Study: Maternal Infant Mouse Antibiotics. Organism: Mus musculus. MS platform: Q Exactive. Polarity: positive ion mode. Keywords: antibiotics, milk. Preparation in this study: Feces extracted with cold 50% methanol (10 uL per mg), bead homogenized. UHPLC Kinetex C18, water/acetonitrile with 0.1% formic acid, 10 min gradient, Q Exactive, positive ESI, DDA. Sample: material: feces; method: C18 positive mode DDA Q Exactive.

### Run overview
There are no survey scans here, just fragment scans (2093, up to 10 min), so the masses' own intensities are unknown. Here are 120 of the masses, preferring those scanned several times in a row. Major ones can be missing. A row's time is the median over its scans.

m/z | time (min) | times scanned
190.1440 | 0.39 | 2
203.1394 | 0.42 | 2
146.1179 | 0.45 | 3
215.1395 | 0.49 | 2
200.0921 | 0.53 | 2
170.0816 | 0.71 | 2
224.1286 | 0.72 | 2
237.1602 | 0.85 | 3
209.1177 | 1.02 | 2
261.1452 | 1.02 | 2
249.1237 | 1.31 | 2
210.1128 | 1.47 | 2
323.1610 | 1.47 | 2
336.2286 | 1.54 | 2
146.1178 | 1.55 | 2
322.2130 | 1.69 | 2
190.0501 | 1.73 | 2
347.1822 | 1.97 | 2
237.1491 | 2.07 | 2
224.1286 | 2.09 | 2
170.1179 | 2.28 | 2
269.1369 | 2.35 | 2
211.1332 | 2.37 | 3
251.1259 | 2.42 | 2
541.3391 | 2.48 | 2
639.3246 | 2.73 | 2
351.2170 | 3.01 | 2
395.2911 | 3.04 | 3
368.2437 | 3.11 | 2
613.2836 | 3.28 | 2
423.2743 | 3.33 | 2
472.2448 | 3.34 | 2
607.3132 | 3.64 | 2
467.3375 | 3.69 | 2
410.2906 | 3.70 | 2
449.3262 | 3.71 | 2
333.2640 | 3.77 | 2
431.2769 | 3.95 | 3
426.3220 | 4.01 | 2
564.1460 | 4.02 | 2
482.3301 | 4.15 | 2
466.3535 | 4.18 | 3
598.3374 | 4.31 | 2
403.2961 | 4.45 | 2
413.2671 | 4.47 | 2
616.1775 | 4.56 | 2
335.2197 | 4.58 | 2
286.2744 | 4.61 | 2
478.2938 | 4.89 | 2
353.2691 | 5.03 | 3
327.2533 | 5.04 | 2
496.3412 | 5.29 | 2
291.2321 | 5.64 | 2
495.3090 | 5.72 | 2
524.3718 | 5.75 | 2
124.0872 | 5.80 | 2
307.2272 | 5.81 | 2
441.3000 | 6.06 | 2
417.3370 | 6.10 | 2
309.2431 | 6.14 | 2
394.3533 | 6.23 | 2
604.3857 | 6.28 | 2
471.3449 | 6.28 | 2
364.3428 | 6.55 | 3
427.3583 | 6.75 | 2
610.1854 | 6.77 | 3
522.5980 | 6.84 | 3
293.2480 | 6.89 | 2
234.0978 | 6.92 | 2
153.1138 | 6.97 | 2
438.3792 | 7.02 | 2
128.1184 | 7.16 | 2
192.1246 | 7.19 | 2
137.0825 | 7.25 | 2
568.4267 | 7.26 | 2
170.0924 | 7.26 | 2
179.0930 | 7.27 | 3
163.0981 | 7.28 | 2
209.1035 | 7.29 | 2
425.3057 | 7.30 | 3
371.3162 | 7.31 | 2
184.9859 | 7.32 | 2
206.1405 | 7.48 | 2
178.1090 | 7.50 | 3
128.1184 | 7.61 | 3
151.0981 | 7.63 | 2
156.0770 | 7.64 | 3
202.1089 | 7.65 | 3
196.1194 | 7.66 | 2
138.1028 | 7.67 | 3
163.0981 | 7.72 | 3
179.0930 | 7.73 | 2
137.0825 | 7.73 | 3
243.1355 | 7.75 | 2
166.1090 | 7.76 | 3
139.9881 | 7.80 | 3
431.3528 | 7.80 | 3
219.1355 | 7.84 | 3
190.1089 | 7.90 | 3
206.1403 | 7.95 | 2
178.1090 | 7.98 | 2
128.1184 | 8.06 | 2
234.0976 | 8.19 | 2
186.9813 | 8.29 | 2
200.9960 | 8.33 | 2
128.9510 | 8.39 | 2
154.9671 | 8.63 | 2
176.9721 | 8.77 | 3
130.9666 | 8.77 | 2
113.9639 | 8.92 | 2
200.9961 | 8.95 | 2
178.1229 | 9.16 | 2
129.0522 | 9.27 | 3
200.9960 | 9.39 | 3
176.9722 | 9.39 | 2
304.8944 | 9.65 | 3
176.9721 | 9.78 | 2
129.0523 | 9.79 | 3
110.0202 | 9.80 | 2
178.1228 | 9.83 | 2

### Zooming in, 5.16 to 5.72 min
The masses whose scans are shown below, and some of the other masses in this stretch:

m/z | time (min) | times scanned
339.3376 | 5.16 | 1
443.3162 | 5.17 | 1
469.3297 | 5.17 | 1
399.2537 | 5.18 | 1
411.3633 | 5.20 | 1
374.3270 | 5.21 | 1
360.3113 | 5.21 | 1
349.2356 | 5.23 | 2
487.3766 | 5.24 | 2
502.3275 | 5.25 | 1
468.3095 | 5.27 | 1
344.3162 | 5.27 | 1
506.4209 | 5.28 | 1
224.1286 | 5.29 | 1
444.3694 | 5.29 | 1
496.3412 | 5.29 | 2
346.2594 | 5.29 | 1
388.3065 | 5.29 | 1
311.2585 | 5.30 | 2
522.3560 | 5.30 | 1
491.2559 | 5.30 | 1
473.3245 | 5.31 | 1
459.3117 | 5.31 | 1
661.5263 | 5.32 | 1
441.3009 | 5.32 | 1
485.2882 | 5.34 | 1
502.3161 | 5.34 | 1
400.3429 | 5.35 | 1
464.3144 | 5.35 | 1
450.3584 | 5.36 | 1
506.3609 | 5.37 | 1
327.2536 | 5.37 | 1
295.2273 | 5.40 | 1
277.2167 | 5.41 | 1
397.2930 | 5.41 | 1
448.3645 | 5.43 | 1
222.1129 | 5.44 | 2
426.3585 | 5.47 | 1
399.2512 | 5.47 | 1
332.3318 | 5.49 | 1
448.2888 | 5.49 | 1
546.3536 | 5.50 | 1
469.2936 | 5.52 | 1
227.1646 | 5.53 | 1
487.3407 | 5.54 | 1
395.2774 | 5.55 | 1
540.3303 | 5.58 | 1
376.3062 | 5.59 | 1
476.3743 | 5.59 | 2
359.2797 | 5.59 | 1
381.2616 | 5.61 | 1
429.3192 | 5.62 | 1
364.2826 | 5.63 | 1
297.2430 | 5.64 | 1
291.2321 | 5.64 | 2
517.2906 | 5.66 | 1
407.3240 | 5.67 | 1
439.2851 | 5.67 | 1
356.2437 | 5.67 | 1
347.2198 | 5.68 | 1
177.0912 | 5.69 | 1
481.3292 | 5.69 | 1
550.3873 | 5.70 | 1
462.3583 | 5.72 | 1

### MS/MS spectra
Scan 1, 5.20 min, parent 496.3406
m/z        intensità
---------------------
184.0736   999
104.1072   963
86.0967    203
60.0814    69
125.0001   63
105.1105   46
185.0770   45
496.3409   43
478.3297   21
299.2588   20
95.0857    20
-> Fragments are those of a lysophosphatidylcholine. Mass fits LPC 16:0, C24H50NO7P, as [M+H]+.
Peak formulas, by exact mass: m/z 496.3409 precursor; m/z 184.0736 C5H15NO4P+; m/z 125.0001 C2H6O4P+; m/z 104.1072 C5H14NO+; m/z 86.0967 C5H12N+; m/z 60.0814 C3H10N+

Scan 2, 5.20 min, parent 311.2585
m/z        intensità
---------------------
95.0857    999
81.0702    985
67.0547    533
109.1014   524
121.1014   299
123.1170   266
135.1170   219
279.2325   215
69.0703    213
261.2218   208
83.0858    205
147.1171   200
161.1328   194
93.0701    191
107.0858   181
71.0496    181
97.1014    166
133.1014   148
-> Composition C19H35O3+; not identified further.
Peak formulas, by exact mass: m/z 279.2325 C18H31O2+ (loss of CH4O); m/z 261.2218 C18H29O+; m/z 161.1328 C12H17+; m/z 147.1171 C11H15+; m/z 135.1170 C10H15+ (loss of C9H20O3); m/z 133.1014 C10H13+; m/z 123.1170 C9H15+ (loss of C10H20O3); m/z 109.1014 C8H13+; m/z 107.0858 C8H11+; m/z 97.1014 C7H13+; m/z 95.0857 C7H11+; m/z 93.0701 C7H9+; m/z 83.0858 C6H11+; m/z 81.0702 C6H9+; m/z 71.0496 C4H7O+; m/z 69.0703 C5H9+; m/z 67.0547 C5H7+

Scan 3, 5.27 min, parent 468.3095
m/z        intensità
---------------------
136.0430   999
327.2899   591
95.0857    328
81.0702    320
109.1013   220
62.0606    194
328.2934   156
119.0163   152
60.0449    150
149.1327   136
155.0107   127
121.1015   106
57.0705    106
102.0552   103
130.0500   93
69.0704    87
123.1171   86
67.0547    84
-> Level 3: LPE 17:0 | C22H46NO7P | [M+H]+.
Peak formulas, by exact mass: m/z 327.2899 C20H39O3+ (loss of C2H8NO4P); m/z 155.0107 C3H8O5P+; m/z 149.1327 C11H17+; m/z 130.0500 C5H8NO3+; m/z 123.1171 C9H15+; m/z 109.1013 C8H13+; m/z 102.0552 C4H8NO2+; m/z 95.0857 C7H11+; m/z 81.0702 C6H9+; m/z 69.0704 C5H9+; m/z 67.0547 C5H7+; m/z 62.0606 C2H8NO+; m/z 60.0449 C2H6NO+; m/z 57.0705 C4H9+

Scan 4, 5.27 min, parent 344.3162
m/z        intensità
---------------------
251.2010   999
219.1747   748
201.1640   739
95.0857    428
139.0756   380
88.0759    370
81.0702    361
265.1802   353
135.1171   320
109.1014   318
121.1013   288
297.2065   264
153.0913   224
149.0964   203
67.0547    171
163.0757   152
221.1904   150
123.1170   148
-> Ion formula probably C20H42NO3+.
Peak formulas, by exact mass: m/z 153.0913 C9H13O2+; m/z 149.0964 C10H13O+; m/z 139.0756 C8H11O2+; m/z 135.1171 C10H15+; m/z 123.1170 C9H15+; m/z 109.1014 C8H13+; m/z 95.0857 C7H11+; m/z 88.0759 C4H10NO+; m/z 81.0702 C6H9+; m/z 67.0547 C5H7+

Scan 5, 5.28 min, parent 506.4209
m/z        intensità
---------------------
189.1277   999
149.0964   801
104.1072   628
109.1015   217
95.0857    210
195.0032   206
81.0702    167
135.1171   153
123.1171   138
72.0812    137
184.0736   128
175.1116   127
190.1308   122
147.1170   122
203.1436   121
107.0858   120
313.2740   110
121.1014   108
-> Ion formula probably C31H56NO4+.
Peak formulas, by exact mass: m/z 313.2740 C19H37O3+ (loss of C12H19NO); m/z 203.1436 C14H19O+; m/z 189.1277 C13H17O+; m/z 175.1116 C12H15O+; m/z 149.0964 C10H13O+; m/z 147.1170 C11H15+; m/z 135.1171 C10H15+; m/z 123.1171 C9H15+; m/z 109.1015 C8H13+; m/z 107.0858 C8H11+; m/z 95.0857 C7H11+; m/z 81.0702 C6H9+

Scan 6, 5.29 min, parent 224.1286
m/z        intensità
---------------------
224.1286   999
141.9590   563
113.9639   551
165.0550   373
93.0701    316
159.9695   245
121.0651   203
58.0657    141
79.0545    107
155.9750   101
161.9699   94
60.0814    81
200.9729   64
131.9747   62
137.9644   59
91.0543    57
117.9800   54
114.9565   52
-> Composition C12H18NO3+; not identified further.

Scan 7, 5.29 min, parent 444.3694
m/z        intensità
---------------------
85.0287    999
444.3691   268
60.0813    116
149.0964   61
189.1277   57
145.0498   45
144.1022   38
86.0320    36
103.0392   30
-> Lipid: CAR 18:0;O (C25H49NO5, [M+H]+). Only the carbons, unsaturation and extra oxygens of the chain are known.
Peak formulas, by exact mass: m/z 444.3691 precursor; m/z 189.1277 C13H17O+; m/z 149.0964 C10H13O+; m/z 145.0498 C6H9O4+; m/z 85.0287 C4H5O2+; m/z 60.0813 C3H10N+

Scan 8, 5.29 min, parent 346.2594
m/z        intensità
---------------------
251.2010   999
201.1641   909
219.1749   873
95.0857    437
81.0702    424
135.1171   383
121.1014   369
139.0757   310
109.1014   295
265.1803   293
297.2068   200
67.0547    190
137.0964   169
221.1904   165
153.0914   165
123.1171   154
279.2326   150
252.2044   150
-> Ion C18H36NO5+, likely [M+NH4]+ of C18H32O5; structure open.
Peak formulas, by exact mass: m/z 297.2068 C17H29O4+; m/z 265.1803 C16H25O3+; m/z 251.2010 C16H27O2+; m/z 221.1904 C15H25O+; m/z 219.1749 C15H23O+; m/z 201.1641 C15H21+; m/z 153.0914 C9H13O2+; m/z 139.0757 C8H11O2+; m/z 137.0964 C9H13O+; m/z 135.1171 C10H15+; m/z 123.1171 C9H15+; m/z 109.1014 C8H13+; m/z 95.0857 C7H11+; m/z 81.0702 C6H9+; m/z 67.0547 C5H7+

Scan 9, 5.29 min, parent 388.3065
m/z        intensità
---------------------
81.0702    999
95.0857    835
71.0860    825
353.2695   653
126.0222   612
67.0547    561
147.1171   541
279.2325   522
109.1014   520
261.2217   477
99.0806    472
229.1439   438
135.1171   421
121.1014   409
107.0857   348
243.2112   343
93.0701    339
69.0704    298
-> Ion C21H42NO5+, likely [M+NH4]+ of C21H38O5; structure open.
Peak formulas, by exact mass: m/z 353.2695 C21H37O4+ (loss of H2O + NH3); m/z 279.2325 C18H31O2+; m/z 261.2217 C18H29O+; m/z 243.2112 C18H27+; m/z 229.1439 C12H21O4+ (loss of C9H21NO); m/z 147.1171 C11H15+; m/z 135.1171 C10H15+; m/z 109.1014 C8H13+; m/z 107.0857 C8H11+; m/z 99.0806 C6H11O+; m/z 95.0857 C7H11+; m/z 93.0701 C7H9+; m/z 81.0702 C6H9+; m/z 71.0860 C5H11+; m/z 69.0704 C5H9+; m/z 67.0547 C5H7+

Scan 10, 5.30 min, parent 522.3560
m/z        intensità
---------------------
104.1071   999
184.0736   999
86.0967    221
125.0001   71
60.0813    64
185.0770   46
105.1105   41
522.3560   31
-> Level 3: LPC 18:1 | C26H52NO7P | [M+H]+.
Peak formulas, by exact mass: m/z 522.3560 precursor; m/z 184.0736 C5H15NO4P+; m/z 125.0001 C2H6O4P+; m/z 104.1071 C5H14NO+; m/z 86.0967 C5H12N+; m/z 60.0813 C3H10N+

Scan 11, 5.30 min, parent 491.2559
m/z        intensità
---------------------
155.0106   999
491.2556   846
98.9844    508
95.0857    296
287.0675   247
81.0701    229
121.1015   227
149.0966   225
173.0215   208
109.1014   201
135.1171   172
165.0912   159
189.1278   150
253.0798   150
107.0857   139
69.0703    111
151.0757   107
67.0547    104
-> Ion C24H40N2NaO5S+, likely [M+Na]+ of C24H40N2O5S; structure open. This ion alone may not settle the call.
Peak formulas, by exact mass: m/z 491.2556 precursor; m/z 287.0675 C9H16N2NaO5S+; m/z 189.1278 C13H17O+; m/z 173.0215 C8H6NaO3+; m/z 165.0912 C10H13O2+; m/z 151.0757 C9H11O2+; m/z 149.0966 C10H13O+; m/z 135.1171 C10H15+; m/z 109.1014 C8H13+; m/z 107.0857 C8H11+; m/z 95.0857 C7H11+; m/z 81.0701 C6H9+; m/z 69.0703 C5H9+; m/z 67.0547 C5H7+

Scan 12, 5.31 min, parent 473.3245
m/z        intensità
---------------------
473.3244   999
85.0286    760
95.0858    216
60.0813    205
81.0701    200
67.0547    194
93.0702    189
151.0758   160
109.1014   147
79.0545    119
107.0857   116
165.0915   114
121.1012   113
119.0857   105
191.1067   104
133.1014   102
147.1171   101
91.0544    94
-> Ion C27H46NaO5+, likely [M+Na]+ of C27H46O5; structure open. This scan alone may not settle the call.
Peak formulas, by exact mass: m/z 473.3244 precursor; m/z 191.1067 C12H15O2+; m/z 165.0915 C10H13O2+; m/z 151.0758 C9H11O2+; m/z 147.1171 C11H15+; m/z 133.1014 C10H13+; m/z 119.0857 C9H11+; m/z 109.1014 C8H13+; m/z 107.0857 C8H11+; m/z 95.0858 C7H11+; m/z 93.0702 C7H9+; m/z 91.0544 C7H7+; m/z 85.0286 C4H5O2+; m/z 81.0701 C6H9+; m/z 79.0545 C6H7+; m/z 67.0547 C5H7+

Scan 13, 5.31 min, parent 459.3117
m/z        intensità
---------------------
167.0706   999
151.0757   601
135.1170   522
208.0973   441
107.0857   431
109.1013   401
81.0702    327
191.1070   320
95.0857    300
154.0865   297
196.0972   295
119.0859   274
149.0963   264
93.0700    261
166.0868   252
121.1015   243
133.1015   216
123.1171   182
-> Composition C28H43O5+; not identified further. Likely class: Prenol lipids. This scan alone may not settle the call.
Peak formulas, by exact mass: m/z 191.1070 C12H15O2+; m/z 167.0706 C9H11O3+; m/z 151.0757 C9H11O2+; m/z 149.0963 C10H13O+; m/z 135.1170 C10H15+; m/z 133.1015 C10H13+; m/z 123.1171 C9H15+; m/z 119.0859 C9H11+; m/z 109.1013 C8H13+; m/z 107.0857 C8H11+; m/z 95.0857 C7H11+; m/z 93.0700 C7H9+; m/z 81.0702 C6H9+

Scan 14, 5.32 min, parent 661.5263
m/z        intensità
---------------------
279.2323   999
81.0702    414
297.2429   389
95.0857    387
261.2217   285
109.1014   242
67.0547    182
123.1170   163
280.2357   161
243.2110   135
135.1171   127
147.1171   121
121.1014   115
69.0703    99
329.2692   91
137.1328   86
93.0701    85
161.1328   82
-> Ion formula probably C37H73O9+. This ion alone may not settle the call.
Peak formulas, by exact mass: m/z 329.2692 C19H37O4+; m/z 297.2429 C18H33O3+; m/z 279.2323 C18H31O2+; m/z 261.2217 C18H29O+; m/z 243.2110 C18H27+; m/z 161.1328 C12H17+; m/z 147.1171 C11H15+; m/z 137.1328 C10H17+; m/z 135.1171 C10H15+; m/z 123.1170 C9H15+; m/z 109.1014 C8H13+; m/z 95.0857 C7H11+; m/z 93.0701 C7H9+; m/z 81.0702 C6H9+; m/z 69.0703 C5H9+; m/z 67.0547 C5H7+

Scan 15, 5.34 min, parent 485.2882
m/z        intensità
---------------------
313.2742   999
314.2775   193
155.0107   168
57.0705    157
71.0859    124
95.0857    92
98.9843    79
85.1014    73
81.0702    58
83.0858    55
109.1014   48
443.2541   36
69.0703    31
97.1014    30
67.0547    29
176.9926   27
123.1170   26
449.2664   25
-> Tentative: LPG 16:0 (C22H45O9P, [M+H]+).
Peak formulas, by exact mass: m/z 449.2664 C22H42O7P+ (loss of 2 H2O); m/z 313.2742 C19H37O3+ (loss of C3H9O6P); m/z 155.0107 C3H8O5P+; m/z 109.1014 C8H13+

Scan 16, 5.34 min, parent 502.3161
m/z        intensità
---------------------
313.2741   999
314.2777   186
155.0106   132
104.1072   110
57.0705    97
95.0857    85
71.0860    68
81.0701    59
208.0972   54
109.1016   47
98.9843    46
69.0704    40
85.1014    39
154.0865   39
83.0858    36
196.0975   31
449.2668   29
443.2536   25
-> Comes out with scan 15, and the two masses fit one molecule, C22H45O9P, as [M+H]+ there and [M+NH4]+ here. Probably LPG 16:0, C22H45O9P, as [M+NH4]+.
Peak formulas, by exact mass: m/z 313.2741 C19H37O3+; m/z 208.0972 C11H14NO3+; m/z 155.0106 C3H8O5P+; m/z 109.1016 C8H13+; m/z 98.9843 H4O4P+; m/z 95.0857 C7H11+; m/z 81.0701 C6H9+; m/z 71.0860 C5H11+; m/z 69.0704 C5H9+; m/z 57.0705 C4H9+

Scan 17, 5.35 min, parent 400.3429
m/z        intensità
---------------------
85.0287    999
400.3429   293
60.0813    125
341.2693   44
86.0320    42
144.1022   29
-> Composition C23H46NO4+; not identified further. Likely class: Fatty Acyls.
Peak formulas, by exact mass: m/z 400.3429 precursor; m/z 341.2693 C20H37O4+ (loss of C3H9N); m/z 85.0287 C4H5O2+; m/z 60.0813 C3H10N+

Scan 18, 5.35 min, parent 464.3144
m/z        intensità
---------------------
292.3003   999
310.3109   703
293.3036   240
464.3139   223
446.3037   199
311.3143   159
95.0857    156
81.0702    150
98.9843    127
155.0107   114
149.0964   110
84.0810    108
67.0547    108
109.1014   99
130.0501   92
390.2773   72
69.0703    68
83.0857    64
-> Ion C23H47NO6P+, likely [M+H]+ of C23H46NO6P; structure open.
Peak formulas, by exact mass: m/z 464.3139 precursor; m/z 446.3037 C23H45NO5P+ (loss of H2O); m/z 390.2773 C20H41NO4P+ (loss of C3H6O2); m/z 310.3109 C20H40NO+ (loss of C3H7O5P); m/z 292.3003 C20H38N+ (loss of C3H9O6P); m/z 155.0107 C3H8O5P+; m/z 149.0964 C10H13O+; m/z 130.0501 C5H8NO3+; m/z 109.1014 C8H13+; m/z 98.9843 H4O4P+; m/z 95.0857 C7H11+; m/z 84.0810 C5H10N+; m/z 83.0857 C6H11+; m/z 81.0702 C6H9+; m/z 69.0703 C5H9+; m/z 67.0547 C5H7+
Candidates for C23H46NO6P [M+H]+, with the chance of each: CCCCCC=CCC=CCCCCCCCCNCCOP(=O)(O)OCC(O)CO (in silico) (0.13); other (0.87)

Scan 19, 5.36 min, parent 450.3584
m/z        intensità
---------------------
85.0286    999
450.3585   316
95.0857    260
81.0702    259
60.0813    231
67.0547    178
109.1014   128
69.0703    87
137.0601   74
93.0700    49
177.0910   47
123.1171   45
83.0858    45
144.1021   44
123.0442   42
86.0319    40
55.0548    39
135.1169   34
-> Composition C27H48NO4+; not identified further.
Peak formulas, by exact mass: m/z 450.3585 precursor; m/z 177.0910 C11H13O2+; m/z 144.1021 C7H14NO2+; m/z 137.0601 C8H9O2+; m/z 123.1171 C9H15+; m/z 123.0442 C7H7O2+; m/z 109.1014 C8H13+; m/z 95.0857 C7H11+; m/z 93.0700 C7H9+; m/z 85.0286 C4H5O2+; m/z 83.0858 C6H11+; m/z 81.0702 C6H9+; m/z 69.0703 C5H9+; m/z 67.0547 C5H7+; m/z 60.0813 C3H10N+

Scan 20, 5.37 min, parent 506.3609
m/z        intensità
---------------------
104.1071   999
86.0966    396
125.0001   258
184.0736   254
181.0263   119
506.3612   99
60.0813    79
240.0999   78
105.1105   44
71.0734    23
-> [M+H]+ of LPC O-18:2, C26H52NO6P.
Peak formulas, by exact mass: m/z 506.3612 precursor; m/z 240.0999 C8H19NO5P+; m/z 184.0736 C5H15NO4P+; m/z 181.0263 C5H10O5P+; m/z 125.0001 C2H6O4P+; m/z 104.1071 C5H14NO+; m/z 86.0966 C5H12N+; m/z 60.0813 C3H10N+

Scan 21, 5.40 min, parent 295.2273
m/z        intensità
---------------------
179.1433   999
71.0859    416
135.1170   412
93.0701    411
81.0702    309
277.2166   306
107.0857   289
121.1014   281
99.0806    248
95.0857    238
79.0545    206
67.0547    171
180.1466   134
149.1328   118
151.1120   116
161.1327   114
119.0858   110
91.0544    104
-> Lipid FA 18:3;O (C18H30O3, [M+H]+), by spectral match.
Peak formulas, by exact mass: m/z 277.2166 C18H29O2+ (loss of H2O); m/z 179.1433 C12H19O+ (loss of C6H12O2); m/z 161.1327 C12H17+ (loss of C6H14O3); m/z 151.1120 C10H15O+ (loss of C8H16O2); m/z 149.1328 C11H17+ (loss of C7H14O3); m/z 135.1170 C10H15+ (loss of C8H16O3); m/z 119.0858 C9H11+ (loss of C9H20O3); m/z 107.0857 C8H11+ (loss of C10H20O3); m/z 99.0806 C6H11O+ (loss of C12H20O2); m/z 95.0857 C7H11+; m/z 93.0701 C7H9+; m/z 91.0544 C7H7+; m/z 81.0702 C6H9+; m/z 79.0545 C6H7+; m/z 71.0859 C5H11+; m/z 67.0547 C5H7+

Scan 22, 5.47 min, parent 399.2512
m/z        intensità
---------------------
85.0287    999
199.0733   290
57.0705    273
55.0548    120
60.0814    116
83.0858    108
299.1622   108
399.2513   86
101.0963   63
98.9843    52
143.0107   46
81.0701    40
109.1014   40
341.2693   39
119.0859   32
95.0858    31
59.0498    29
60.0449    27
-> Tri(butoxyethyl)phosphate, CCCCOCCOP(=O)(OCCOCCCC)OCCOCCCC; C18H39O7P, [M+H]+. No standard was run. Likely class: Organic phosphoric acids and derivatives.
Peak formulas, by exact mass: m/z 399.2513 precursor; m/z 299.1622 C12H28O6P+ from *OP(=O)(OCCOCCCC)OCCOCCCC; m/z 199.0733 C6H16O5P+; m/z 143.0107 C2H8O5P+; m/z 101.0963 C6H13O+ from *CCOCCCC; m/z 98.9843 H4O4P+; m/z 85.0287 C4H5O2+; m/z 83.0858 C6H11+; m/z 81.0701 C6H9+; m/z 57.0705 C4H9+ from *CCCC; m/z 55.0548 C4H7+
Candidates for C18H39O7P [M+H]+, with the chance of each: Tri(butoxyethyl)phosphate, CCCCOCCOP(=O)(OCCOCCCC)OCCOCCCC (0.92); other (0.08)

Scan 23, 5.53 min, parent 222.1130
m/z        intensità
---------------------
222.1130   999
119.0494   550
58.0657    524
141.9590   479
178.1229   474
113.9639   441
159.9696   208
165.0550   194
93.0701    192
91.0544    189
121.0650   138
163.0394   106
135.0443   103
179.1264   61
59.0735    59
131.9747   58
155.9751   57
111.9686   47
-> Composition C12H16NO3+; not identified further.
Peak formulas, by exact mass: m/z 222.1130 precursor; m/z 178.1229 C11H16NO+ (loss of CO2); m/z 165.0550 C9H9O3+ (loss of C3H7N); m/z 163.0394 C9H7O3+ (loss of C3H9N); m/z 135.0443 C8H7O2+ (loss of C4H9NO); m/z 121.0650 C8H9O+ (loss of C4H7NO2); m/z 119.0494 C8H7O+ (loss of C4H9NO2); m/z 93.0701 C7H9+ (loss of C5H7NO3); m/z 91.0544 C7H7+ (loss of C5H9NO3); m/z 58.0657 C3H8N+ (loss of C9H8O3)

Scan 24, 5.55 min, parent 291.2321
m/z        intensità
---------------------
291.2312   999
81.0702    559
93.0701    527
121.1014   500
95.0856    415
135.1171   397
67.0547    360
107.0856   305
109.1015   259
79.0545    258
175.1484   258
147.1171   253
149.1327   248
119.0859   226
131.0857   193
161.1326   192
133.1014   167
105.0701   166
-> Composition C19H31O2+; not identified further.
Peak formulas, by exact mass: m/z 291.2312 precursor; m/z 175.1484 C13H19+ (loss of C6H12O2); m/z 161.1326 C12H17+ (loss of C7H14O2); m/z 149.1327 C11H17+ (loss of C8H14O2); m/z 147.1171 C11H15+ (loss of C8H16O2); m/z 135.1171 C10H15+ (loss of C9H16O2); m/z 133.1014 C10H13+ (loss of C9H18O2); m/z 131.0857 C10H11+ (loss of C9H20O2); m/z 119.0859 C9H11+ (loss of C10H20O2); m/z 109.1015 C8H13+ (loss of C11H18O2); m/z 107.0856 C8H11+ (loss of C11H20O2); m/z 105.0701 C8H9+ (loss of C11H22O2); m/z 95.0856 C7H11+ (loss of C12H20O2); m/z 93.0701 C7H9+ (loss of C12H22O2); m/z 81.0702 C6H9+; m/z 79.0545 C6H7+; m/z 67.0547 C5H7+

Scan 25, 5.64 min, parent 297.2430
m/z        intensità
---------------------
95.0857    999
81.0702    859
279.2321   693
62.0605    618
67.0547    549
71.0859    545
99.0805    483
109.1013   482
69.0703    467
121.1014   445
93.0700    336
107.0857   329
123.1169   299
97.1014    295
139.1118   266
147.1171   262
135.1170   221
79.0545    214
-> Composition C18H33O3+; not identified further.
Peak formulas, by exact mass: m/z 279.2321 C18H31O2+ (loss of H2O); m/z 147.1171 C11H15+; m/z 139.1118 C9H15O+ (loss of C9H18O2); m/z 135.1170 C10H15+ (loss of C8H18O3); m/z 123.1169 C9H15+ (loss of C9H18O3); m/z 109.1013 C8H13+ (loss of C10H20O3); m/z 107.0857 C8H11+ (loss of C10H22O3); m/z 99.0805 C6H11O+ (loss of C12H22O2); m/z 97.1014 C7H13+; m/z 95.0857 C7H11+; m/z 93.0700 C7H9+; m/z 81.0702 C6H9+; m/z 79.0545 C6H7+; m/z 71.0859 C5H11+; m/z 69.0703 C5H9+; m/z 67.0547 C5H7+

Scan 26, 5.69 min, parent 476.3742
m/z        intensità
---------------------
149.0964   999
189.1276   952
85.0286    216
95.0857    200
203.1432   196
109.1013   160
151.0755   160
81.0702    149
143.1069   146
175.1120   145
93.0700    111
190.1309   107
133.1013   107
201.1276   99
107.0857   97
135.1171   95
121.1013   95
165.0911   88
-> Composition C29H50NO4+; not identified further.
Peak formulas, by exact mass: m/z 203.1432 C14H19O+; m/z 201.1276 C14H17O+; m/z 189.1276 C13H17O+; m/z 175.1120 C12H15O+; m/z 165.0911 C10H13O2+; m/z 151.0755 C9H11O2+; m/z 149.0964 C10H13O+; m/z 143.1069 C8H15O2+; m/z 135.1171 C10H15+; m/z 133.1013 C10H13+; m/z 109.1013 C8H13+; m/z 107.0857 C8H11+; m/z 95.0857 C7H11+; m/z 93.0700 C7H9+; m/z 85.0286 C4H5O2+; m/z 81.0702 C6H9+

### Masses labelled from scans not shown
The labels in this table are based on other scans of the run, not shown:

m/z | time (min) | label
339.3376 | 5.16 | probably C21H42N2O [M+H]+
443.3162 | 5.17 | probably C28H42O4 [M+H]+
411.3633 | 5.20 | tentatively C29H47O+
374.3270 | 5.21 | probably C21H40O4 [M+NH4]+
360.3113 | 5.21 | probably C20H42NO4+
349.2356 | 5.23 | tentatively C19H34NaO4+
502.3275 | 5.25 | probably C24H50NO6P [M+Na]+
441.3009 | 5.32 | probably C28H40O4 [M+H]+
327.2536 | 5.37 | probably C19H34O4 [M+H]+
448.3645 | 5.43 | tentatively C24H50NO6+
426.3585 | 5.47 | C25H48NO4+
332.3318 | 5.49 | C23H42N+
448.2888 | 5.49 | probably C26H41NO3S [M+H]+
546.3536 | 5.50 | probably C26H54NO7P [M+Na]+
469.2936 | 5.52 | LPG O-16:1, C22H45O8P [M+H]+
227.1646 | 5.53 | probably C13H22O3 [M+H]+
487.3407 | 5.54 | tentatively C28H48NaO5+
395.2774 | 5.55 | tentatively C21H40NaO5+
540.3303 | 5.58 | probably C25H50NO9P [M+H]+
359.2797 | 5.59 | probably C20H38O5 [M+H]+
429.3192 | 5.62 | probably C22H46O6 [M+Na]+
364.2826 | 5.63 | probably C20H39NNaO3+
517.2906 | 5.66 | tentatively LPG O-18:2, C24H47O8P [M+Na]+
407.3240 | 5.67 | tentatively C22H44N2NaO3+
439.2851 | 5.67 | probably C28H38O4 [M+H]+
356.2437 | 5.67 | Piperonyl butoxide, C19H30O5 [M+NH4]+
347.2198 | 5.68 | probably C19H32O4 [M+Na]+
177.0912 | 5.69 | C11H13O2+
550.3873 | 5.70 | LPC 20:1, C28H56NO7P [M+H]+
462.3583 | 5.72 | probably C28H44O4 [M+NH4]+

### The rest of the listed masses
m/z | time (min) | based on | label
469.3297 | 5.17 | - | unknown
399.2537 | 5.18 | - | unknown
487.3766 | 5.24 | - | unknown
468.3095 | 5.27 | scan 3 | LPE 17:0, C22H46NO7P [M+H]+
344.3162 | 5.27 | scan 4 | tentatively C20H42NO3+
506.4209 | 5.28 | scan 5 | tentatively C31H56NO4+
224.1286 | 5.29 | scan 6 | probably C12H18NO3+
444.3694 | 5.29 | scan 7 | CAR 18:0;O, C25H49NO5 [M+H]+
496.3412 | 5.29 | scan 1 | LPC 16:0, C24H50NO7P [M+H]+
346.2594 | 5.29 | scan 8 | probably C18H32O5 [M+NH4]+
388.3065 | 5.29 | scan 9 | probably C21H38O5 [M+NH4]+
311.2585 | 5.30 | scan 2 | C19H35O3+
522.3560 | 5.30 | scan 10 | LPC 18:1, C26H52NO7P [M+H]+
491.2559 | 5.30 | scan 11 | probably C24H40N2O5S [M+Na]+
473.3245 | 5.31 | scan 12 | probably C27H46O5 [M+Na]+
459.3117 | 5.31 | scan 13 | probably C28H43O5+
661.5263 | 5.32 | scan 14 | tentatively C37H73O9+
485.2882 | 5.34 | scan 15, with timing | probably [M+H]+ of the molecule that gives 502.3161 (likely LPG 16:0)
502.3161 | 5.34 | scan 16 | likely LPG 16:0, C22H45O9P [M+NH4]+
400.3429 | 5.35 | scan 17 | C23H46NO4+
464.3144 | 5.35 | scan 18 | probably C23H46NO6P [M+H]+
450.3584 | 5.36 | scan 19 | C27H48NO4+
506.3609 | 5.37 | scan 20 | LPC O-18:2, C26H52NO6P [M+H]+
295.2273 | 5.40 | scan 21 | putatively FA 18:3;O, C18H30O3 [M+H]+
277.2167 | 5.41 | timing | probably [M+H-H2O]+ of the molecule that gives 295.2273 (putatively FA 18:3;O)
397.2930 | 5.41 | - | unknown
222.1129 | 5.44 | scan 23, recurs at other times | C12H16NO3+ (perhaps background, or a peak's tail)
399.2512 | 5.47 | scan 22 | Tri(butoxyethyl)phosphate, C18H39O7P [M+H]+, usually a lab contaminant
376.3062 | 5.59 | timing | probably [M+NH4]+ of the molecule that gives 359.2797 (C20H38O5)
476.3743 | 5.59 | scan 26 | C29H50NO4+
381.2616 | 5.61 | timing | probably [M+Na]+ of the molecule that gives 359.2797 (C20H38O5)
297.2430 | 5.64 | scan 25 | C18H33O3+
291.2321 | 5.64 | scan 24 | C19H31O2+
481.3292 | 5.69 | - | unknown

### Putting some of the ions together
- At 5.34 min, 2 masses probably come from one molecule, likely LPG 16:0 (C22H45O9P): 502.3161 [M+NH4]+ and 485.2882 [M+H]+.
- At 5.40 min, 2 masses probably come from one molecule, putatively FA 18:3;O (C18H30O3): 295.2273 [M+H]+ and 277.2167 [M+H-H2O]+.
- At 5.59 min, 3 masses probably come from one molecule, C20H38O5: 359.2797 [M+H]+, 381.2616 [M+Na]+ and 376.3062 [M+NH4]+.